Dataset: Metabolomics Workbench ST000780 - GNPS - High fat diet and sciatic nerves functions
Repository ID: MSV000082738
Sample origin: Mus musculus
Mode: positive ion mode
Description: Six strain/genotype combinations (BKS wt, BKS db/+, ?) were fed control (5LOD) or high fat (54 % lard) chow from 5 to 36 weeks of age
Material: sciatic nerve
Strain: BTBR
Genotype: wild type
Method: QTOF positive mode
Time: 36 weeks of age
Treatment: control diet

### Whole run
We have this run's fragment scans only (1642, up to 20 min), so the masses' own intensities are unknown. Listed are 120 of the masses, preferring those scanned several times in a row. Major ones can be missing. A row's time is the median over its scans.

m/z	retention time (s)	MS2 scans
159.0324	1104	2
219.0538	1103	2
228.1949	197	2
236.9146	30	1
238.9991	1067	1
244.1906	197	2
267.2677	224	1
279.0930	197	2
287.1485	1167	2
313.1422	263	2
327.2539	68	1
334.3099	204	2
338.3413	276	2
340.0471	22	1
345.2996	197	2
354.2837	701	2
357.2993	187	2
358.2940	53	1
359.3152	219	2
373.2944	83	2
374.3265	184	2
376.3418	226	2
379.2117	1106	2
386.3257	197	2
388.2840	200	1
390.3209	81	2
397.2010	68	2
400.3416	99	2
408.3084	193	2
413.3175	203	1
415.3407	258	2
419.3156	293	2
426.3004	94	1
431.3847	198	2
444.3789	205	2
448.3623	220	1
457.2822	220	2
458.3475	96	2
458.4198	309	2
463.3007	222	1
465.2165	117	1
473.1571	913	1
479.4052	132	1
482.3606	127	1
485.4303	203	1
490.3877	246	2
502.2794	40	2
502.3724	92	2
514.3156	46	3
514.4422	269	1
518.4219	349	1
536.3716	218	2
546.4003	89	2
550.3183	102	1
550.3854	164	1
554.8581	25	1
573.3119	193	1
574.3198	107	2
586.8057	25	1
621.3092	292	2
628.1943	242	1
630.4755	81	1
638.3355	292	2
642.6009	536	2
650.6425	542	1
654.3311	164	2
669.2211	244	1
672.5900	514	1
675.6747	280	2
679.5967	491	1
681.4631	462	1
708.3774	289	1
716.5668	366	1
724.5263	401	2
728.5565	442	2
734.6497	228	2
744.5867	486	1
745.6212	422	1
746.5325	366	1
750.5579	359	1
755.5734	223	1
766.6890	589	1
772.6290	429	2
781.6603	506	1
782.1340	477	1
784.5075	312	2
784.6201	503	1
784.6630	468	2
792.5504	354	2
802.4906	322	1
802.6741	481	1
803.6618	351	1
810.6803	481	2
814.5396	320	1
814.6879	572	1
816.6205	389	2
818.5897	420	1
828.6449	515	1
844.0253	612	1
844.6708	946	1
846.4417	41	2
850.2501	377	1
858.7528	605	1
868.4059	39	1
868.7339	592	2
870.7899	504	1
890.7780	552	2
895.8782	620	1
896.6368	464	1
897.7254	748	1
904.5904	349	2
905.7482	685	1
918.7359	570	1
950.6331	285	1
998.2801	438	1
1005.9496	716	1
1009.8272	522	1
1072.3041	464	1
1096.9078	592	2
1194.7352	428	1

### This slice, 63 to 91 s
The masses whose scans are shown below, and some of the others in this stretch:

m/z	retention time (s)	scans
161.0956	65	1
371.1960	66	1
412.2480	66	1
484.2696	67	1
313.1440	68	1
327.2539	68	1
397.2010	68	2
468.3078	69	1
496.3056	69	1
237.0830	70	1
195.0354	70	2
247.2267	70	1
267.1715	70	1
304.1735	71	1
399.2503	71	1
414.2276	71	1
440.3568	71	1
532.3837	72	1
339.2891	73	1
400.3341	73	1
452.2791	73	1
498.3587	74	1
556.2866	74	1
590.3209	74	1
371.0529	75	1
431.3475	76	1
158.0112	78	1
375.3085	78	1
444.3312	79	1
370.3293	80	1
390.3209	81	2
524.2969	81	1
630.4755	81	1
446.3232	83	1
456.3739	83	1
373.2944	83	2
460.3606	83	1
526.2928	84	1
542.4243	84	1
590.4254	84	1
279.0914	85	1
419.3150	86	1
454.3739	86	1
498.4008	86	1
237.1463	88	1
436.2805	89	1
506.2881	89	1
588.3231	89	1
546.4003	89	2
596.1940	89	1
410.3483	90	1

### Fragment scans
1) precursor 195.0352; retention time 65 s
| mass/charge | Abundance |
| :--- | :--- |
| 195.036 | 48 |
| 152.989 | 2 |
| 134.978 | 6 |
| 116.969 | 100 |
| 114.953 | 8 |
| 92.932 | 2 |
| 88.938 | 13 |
Reads as inorganic or metal-containing ion. Confidence 0.80.

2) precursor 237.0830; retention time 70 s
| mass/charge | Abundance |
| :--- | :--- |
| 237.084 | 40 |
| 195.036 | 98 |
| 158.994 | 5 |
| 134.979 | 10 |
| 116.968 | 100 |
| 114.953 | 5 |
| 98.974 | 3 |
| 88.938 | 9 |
Reads as inorganic or metal-containing ion. Confidence 0.93.

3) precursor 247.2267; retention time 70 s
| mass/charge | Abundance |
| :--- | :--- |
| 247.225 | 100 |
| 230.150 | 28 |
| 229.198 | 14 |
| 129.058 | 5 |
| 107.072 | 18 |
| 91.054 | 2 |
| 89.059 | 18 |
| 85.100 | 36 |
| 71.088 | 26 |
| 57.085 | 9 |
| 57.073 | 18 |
By mass alone: 89.059 C4H9O2+, 85.100 C6H13+. No formula scored well. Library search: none.

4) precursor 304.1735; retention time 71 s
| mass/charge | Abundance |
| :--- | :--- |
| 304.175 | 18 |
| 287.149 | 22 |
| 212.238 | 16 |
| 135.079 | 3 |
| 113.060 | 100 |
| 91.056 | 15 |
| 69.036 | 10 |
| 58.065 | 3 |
[M+NH4]+ of C14H22O6; a weak lead is C=C(C)C(=O)OCCOCCOCCOC(=O)C(=C)C or something close to it. Confidence 0.52.
Peak formulas, by exact mass: 91.056 = C7H7+ | 113.060 = C6H9O2+ (C8H17NO4 lost) | 287.149 = C14H23O6+ (NH3 lost) | 304.175 = C14H26NO6+ precursor
Possible structures for C14H22O6 [M+NH4]+ (probability): 0.46 C=C(C)C(=O)OCCOCCOCCOC(=O)C(=C)C | 0.54 something else

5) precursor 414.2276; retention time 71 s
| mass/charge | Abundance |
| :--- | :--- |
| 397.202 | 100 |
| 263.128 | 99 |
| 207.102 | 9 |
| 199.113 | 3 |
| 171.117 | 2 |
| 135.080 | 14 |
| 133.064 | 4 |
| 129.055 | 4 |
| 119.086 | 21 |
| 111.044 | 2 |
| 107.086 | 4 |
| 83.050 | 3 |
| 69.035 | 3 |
Ion C24H32NO5+, likely [M+NH4]+ of C24H28O5; structure open. Confidence 0.86.
Peak formulas, by exact mass: 119.086 = C9H11+ | 129.055 = C6H9O3+ | 135.080 = C9H11O+ | 207.102 = C12H15O3+ | 263.128 = C15H19O4+ (C9H13NO lost) | 397.202 = C24H29O5+ (NH3 lost)

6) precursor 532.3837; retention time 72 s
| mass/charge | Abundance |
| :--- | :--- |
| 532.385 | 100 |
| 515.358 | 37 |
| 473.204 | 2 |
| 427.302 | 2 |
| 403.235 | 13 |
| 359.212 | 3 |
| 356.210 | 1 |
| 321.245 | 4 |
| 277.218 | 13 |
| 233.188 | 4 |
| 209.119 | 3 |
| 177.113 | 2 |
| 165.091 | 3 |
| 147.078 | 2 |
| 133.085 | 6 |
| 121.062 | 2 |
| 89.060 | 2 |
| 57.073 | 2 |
Likely CC(C)(C)CC(C)(C)c1ccc(OCCOCCOCCOCCOCCOCCOCCO)cc1 (C28H50O8, [M+NH4]+). Confidence 0.73.
Peak formulas, by exact mass: 165.091 = C10H13O2+ | 209.119 = C12H17O3+ | 277.218 = C18H29O2+ from *CCOCCOc1ccc(C(C)(C)CC(C)(C)C)cc1 | 403.235 = C20H35O8+ from *c1ccc(OCCOCCOCCOCCOCCOCCOCCO)cc1 | 515.358 = C28H51O8+ (NH3 lost) | 532.385 = C28H54NO8+ precursor
Possible structures for C28H50O8 [M+NH4]+ (probability): 0.73 CC(C)(C)CC(C)(C)c1ccc(OCCOCCOCCOCCOCCOCCOCCO)cc1 | 0.03 CCCCCC(C)(C)c1ccc(OCCOCCOCCOCCOCCOCCOCCO)cc1 | 0.24 something else

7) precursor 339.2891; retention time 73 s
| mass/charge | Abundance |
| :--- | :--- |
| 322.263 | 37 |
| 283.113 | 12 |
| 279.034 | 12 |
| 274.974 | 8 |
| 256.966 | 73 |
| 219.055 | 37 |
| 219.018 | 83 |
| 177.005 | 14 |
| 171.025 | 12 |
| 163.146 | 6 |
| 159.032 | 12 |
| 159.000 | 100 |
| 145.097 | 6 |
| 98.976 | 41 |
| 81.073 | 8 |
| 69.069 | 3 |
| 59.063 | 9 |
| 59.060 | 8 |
Neutral losses: NH3 to 322.263. By mass alone: 59.060 C2H7N2+. No formula scored well. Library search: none.

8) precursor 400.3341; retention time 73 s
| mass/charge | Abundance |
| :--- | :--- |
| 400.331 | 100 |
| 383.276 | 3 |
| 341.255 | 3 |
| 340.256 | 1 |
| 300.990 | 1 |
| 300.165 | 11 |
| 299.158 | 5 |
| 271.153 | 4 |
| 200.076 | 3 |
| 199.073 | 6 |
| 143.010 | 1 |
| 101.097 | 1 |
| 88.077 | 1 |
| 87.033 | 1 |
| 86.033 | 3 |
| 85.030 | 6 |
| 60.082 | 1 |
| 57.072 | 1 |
By mass alone: 88.077 C4H10NO+, 85.030 C4H5O2+, 60.082 C3H10N+. No formula scored well. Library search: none.

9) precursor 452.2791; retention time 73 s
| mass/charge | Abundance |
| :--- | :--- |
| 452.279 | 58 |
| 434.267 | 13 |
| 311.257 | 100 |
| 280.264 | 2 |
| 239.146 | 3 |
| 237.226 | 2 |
Tentatively the lipid LPE 16:1 (C21H42NO7P, [M+H]+). Confidence 0.55.
Peak formulas, by exact mass: 311.257 = C19H35O3+ (C2H8NO4P lost) | 434.267 = C21H41NO6P+ (H2O lost) | 452.279 = C21H43NO7P+ precursor

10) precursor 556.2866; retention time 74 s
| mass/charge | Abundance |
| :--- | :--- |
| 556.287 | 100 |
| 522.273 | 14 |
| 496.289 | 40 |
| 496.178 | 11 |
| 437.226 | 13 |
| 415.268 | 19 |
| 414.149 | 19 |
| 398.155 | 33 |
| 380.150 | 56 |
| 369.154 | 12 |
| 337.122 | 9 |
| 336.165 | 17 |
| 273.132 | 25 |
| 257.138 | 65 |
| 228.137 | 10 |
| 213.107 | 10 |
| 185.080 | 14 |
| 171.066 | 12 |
Neutral losses: C2H8NO4P to 415.268. No formula scored well. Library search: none.

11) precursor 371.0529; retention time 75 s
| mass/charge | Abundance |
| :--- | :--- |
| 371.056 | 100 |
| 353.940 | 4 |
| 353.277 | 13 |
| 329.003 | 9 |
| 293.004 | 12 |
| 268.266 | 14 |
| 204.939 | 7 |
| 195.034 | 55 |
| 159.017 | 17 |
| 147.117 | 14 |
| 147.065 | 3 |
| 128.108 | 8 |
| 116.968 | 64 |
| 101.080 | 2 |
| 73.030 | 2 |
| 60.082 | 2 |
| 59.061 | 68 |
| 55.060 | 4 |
By mass alone: 147.117 C11H15+, 59.061 C2H7N2+. No formula scored well. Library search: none.

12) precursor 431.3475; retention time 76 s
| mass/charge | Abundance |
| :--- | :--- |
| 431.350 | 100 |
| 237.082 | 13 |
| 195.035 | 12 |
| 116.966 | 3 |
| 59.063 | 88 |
Composition C23H47N2O5+; not identified further. This ion alone may not settle the call. Some main peaks are unassigned, so the spectrum may be mixed.

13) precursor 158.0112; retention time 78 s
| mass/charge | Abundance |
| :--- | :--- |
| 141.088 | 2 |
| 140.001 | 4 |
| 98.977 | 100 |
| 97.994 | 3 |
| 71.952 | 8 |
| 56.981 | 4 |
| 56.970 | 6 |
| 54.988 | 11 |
Reads as inorganic or metal-containing ion. Confidence 0.80.

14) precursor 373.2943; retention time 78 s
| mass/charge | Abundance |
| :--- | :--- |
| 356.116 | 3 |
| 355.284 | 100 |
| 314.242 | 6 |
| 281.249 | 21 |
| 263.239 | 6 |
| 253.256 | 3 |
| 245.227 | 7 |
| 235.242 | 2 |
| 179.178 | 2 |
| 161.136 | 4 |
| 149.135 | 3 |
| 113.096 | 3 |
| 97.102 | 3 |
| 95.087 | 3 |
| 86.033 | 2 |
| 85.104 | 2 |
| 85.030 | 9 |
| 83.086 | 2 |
Tentatively the lipid MG 18:1;O (C21H40O5, [M+H]+). Confidence 0.66.
Peak formulas, by exact mass: 245.227 = C18H29+ | 263.239 = C18H31O+ | 281.249 = C18H33O2+ (C3H8O3 lost) | 355.284 = C21H39O4+ (H2O lost)

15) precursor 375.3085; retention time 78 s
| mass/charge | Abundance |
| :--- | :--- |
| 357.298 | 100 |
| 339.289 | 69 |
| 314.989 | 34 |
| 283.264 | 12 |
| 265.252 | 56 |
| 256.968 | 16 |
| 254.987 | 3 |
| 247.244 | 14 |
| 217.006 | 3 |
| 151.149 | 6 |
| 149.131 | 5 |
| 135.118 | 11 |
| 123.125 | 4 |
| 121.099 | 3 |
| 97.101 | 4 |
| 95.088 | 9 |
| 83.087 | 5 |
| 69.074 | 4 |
Tentatively the lipid MG 18:0;O (C21H42O5, [M+H]+). Confidence 0.67.
Peak formulas, by exact mass: 135.118 = C10H15+ | 151.149 = C11H19+ | 247.244 = C18H31+ | 265.252 = C18H33O+ | 283.264 = C18H35O2+ (C3H8O3 lost) | 339.289 = C21H39O3+ (2 H2O lost) | 357.298 = C21H41O4+ (H2O lost)

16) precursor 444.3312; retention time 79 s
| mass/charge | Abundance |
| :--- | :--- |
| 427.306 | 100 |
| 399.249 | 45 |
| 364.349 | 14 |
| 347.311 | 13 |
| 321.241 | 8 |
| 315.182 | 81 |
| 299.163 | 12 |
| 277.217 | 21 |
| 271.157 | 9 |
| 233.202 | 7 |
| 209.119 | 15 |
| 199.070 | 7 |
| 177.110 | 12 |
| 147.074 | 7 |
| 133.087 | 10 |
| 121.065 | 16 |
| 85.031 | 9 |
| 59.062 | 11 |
[M+NH4]+ of C24H42O6; best candidate, uncertain: CC(C)(C)CC(C)(C)c1ccc(OCCOCCOCCOCCOCCO)cc1. A better scan would help confirm this. Confidence 0.70.
Peak formulas, by exact mass: 121.065 = C8H9O+ | 209.119 = C12H17O3+ | 271.157 = C14H23O5+ (C10H23NO lost) | 315.182 = C16H27O6+ (C8H19N lost) | 427.306 = C24H43O6+ (NH3 lost)
Possible structures for C24H42O6 [M+NH4]+ (probability): 0.70 CC(C)(C)CC(C)(C)c1ccc(OCCOCCOCCOCCOCCO)cc1 | 0.03 CCCCCC(C)(C)c1ccc(OCCOCCOCCOCCOCCO)cc1 | 0.27 something else

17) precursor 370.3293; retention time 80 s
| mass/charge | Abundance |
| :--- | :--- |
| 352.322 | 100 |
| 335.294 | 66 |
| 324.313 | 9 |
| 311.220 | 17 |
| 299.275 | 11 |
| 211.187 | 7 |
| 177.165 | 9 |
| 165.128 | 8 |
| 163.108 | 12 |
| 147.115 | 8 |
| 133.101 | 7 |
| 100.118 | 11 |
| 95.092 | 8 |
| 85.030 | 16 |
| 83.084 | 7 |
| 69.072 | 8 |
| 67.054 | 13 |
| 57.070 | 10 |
Composition C22H44NO3+; not identified further. Confidence 0.99.
Peak formulas, by exact mass: 57.070 = C4H9+ | 67.054 = C5H7+ | 85.030 = C4H5O2+ | 133.101 = C10H13+ | 165.128 = C11H17O+ | 177.165 = C13H21+ | 299.275 = C22H35+ | 335.294 = C22H39O2+ (H2O + NH3 lost) | 352.322 = C22H42NO2+ (H2O lost)

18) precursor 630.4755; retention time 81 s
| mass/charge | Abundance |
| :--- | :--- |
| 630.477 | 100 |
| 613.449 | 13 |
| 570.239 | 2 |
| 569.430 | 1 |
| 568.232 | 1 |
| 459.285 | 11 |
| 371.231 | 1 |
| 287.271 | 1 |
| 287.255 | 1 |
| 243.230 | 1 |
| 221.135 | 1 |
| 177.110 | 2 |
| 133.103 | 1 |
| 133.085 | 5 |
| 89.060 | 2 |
Tentative composition C31H68NO11+. This spectrum alone may not be enough to confirm it.

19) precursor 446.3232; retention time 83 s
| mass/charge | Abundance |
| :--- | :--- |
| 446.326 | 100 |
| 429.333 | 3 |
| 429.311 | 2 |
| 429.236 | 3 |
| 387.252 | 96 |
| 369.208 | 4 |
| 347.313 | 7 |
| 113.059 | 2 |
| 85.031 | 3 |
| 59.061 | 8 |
Neutral losses: C3H9N to 387.252. By mass alone: 59.061 C2H7N2+. No formula scored well. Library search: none.

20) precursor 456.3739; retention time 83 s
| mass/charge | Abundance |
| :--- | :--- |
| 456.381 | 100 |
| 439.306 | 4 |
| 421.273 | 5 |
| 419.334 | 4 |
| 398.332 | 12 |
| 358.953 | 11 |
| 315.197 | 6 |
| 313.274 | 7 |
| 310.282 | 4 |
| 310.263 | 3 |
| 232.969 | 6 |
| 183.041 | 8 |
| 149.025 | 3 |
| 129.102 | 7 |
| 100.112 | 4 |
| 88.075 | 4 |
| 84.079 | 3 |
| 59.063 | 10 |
By mass alone: 100.112 C6H14N+, 88.075 C4H10NO+. No formula scored well. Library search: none.

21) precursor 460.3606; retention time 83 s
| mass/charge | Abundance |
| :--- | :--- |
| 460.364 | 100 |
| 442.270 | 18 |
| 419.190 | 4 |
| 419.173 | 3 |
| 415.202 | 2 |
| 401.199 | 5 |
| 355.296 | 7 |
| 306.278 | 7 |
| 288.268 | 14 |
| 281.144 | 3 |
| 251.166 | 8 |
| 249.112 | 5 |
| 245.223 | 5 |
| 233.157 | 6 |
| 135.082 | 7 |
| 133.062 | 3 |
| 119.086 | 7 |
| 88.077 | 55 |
By mass alone: 119.086 C9H11+, 88.077 C4H10NO+. No formula scored well. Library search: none.

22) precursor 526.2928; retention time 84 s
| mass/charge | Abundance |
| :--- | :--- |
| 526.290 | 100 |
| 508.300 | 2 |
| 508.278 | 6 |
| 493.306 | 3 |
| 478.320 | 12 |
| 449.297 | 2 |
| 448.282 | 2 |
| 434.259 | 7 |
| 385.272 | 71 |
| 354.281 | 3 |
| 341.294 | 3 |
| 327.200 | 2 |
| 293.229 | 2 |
Tentative composition C24H47NO9P+. What was isolated is the M+2 isotope of that ion. Confidence 0.74.

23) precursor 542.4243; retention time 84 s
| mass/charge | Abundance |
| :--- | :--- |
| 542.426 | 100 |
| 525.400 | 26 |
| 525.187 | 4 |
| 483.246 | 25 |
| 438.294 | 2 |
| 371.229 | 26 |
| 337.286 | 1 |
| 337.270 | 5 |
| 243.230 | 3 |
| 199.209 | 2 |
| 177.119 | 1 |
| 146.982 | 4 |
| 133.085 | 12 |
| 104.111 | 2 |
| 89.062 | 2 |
Composition C27H60NO9+; not identified further. A better scan would help confirm this.

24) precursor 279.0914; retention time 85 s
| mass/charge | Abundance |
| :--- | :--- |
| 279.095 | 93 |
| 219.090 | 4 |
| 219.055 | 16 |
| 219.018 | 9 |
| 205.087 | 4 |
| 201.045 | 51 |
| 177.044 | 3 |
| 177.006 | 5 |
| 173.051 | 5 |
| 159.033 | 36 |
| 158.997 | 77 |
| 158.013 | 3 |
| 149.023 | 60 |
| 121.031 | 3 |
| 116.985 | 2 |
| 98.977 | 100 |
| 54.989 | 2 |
Reads as metal adduct ion. Confidence 0.56.

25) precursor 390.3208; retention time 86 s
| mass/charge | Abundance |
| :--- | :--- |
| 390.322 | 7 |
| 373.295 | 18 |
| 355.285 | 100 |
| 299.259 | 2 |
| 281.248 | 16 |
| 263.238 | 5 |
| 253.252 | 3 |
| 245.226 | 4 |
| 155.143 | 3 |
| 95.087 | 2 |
Appears at about the same time as scan 14, and together they fit one molecule, C21H40O5, as [M+H]+ there and [M+NH4]+ here. The ion is then C21H44NO5+.
Peak formulas, by exact mass: 245.226 = C18H29+ | 263.238 = C18H31O+ | 281.248 = C18H33O2+ | 355.285 = C21H39O4+ (H2O + NH3 lost) | 373.295 = C21H41O5+ (NH3 lost) | 390.322 = C21H44NO5+ precursor

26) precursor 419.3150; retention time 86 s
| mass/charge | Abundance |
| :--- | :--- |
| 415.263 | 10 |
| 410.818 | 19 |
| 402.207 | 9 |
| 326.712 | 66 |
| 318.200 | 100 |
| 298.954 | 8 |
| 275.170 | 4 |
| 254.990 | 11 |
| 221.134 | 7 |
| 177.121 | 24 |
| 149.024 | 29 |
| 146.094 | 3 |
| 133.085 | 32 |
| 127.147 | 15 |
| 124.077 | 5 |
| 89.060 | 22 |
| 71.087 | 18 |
Tentative composition C26H43O4+. A better scan would help confirm this.

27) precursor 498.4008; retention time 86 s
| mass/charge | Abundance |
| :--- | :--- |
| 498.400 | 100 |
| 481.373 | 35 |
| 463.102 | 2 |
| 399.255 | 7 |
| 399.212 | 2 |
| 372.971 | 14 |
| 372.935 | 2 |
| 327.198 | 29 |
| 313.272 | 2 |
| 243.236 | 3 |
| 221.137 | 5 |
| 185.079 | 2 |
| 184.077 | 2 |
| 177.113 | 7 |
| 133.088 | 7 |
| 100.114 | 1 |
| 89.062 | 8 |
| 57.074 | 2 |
Composition C25H56NO8+; not identified further. A better scan would help confirm this.

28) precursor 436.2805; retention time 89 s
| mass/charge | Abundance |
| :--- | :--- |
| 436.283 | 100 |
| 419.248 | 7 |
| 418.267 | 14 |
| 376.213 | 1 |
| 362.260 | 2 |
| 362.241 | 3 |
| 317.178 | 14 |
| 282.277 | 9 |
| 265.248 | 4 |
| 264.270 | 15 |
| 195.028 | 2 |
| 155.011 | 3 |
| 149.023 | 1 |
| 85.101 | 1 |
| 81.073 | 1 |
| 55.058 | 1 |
Composition C21H43NO6P+; not identified further. A better scan would help confirm this.

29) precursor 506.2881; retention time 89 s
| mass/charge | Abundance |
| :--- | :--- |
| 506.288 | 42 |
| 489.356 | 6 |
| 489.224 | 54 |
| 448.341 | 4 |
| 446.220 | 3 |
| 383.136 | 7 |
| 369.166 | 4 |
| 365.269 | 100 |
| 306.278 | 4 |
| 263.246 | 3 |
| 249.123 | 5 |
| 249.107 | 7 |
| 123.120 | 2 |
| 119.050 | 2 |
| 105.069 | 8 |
Tentative composition C24H45NO8P+. Confidence 0.69.
Peak formulas, by exact mass: 365.269 = C22H37O4+ (C2H8NO4P lost) | 506.288 = C24H45NO8P+ precursor

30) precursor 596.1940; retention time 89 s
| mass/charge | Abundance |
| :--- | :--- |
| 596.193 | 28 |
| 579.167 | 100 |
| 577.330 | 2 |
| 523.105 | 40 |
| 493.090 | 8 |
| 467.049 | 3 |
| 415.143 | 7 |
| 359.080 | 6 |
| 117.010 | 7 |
Formula candidates: C34H31ClN3O5+, score 0.09. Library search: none.

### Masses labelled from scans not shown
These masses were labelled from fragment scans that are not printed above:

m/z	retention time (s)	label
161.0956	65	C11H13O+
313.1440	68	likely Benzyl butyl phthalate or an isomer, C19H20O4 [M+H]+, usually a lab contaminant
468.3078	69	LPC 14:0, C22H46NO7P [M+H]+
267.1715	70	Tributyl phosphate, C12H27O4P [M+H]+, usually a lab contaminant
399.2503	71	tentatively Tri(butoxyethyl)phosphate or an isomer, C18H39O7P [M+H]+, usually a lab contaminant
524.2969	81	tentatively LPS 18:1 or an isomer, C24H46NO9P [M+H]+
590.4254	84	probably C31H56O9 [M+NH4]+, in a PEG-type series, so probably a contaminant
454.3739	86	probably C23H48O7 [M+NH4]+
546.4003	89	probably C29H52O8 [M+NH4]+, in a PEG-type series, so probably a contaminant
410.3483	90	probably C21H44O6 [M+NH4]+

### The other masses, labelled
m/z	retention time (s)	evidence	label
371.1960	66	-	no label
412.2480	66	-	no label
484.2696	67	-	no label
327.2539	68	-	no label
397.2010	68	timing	probably [M+H]+ of the molecule that gives 414.2276 (C24H28O5)
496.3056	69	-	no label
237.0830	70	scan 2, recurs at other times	probably an inorganic or metal-containing ion (perhaps background, or a peak's tail)
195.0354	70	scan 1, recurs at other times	probably an inorganic or metal-containing ion (perhaps background, or a peak's tail)
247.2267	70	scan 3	no label
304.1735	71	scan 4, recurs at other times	tentatively C=C(C)C(=O)OCCOCCOCCOC(=O)C(=C)C or an isomer, C14H22O6 [M+NH4]+, usually a lab contaminant (perhaps background, or a peak's tail)
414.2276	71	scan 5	probably C24H28O5 [M+NH4]+
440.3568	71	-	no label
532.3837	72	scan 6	likely CC(C)(C)CC(C)(C)c1ccc(OCCOCCOCCOCCOCCOCCOCCO)cc1, C28H50O8 [M+NH4]+, usually a lab contaminant
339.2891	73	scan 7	no label
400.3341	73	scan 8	no label
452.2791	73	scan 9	tentatively LPE 16:1, C21H42NO7P [M+H]+
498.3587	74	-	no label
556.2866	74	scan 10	no label
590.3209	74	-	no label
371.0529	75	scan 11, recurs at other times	no label (perhaps background, or a peak's tail)
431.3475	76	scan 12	probably C23H47N2O5+ (the spectrum may be mixed)
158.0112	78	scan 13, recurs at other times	probably an inorganic or metal-containing ion (perhaps background, or a peak's tail)
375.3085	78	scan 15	tentatively MG 18:0;O, C21H42O5 [M+H]+
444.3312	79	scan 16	tentatively CC(C)(C)CC(C)(C)c1ccc(OCCOCCOCCOCCOCCO)cc1, C24H42O6 [M+NH4]+, usually a lab contaminant
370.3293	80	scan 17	C22H44NO3+
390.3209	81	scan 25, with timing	probably [M+NH4]+ of the molecule that gives 373.2944 (tentatively MG 18:1;O)
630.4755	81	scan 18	tentatively C31H68NO11+
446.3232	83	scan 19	no label
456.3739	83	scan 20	no label
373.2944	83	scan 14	tentatively MG 18:1;O, C21H40O5 [M+H]+
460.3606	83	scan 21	no label
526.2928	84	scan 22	perhaps an isotope peak of C24H47NO9P+
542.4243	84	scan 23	probably C27H60NO9+
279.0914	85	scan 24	probably a metal adduct ion
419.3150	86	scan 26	tentatively C26H43O4+
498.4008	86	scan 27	probably C25H56NO8+
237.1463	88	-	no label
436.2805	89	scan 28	probably C21H43NO6P+
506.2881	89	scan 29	tentatively C24H45NO8P+
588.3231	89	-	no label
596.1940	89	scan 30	no label

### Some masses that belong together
- At 71 s, 2 masses probably come from one molecule, C24H28O5: 414.2276 [M+NH4]+ and 397.2010 [M+H]+.
- At 83 s, 2 masses probably come from one molecule, tentatively MG 18:1;O (C21H40O5): 373.2944 [M+H]+ and 390.3209 [M+NH4]+.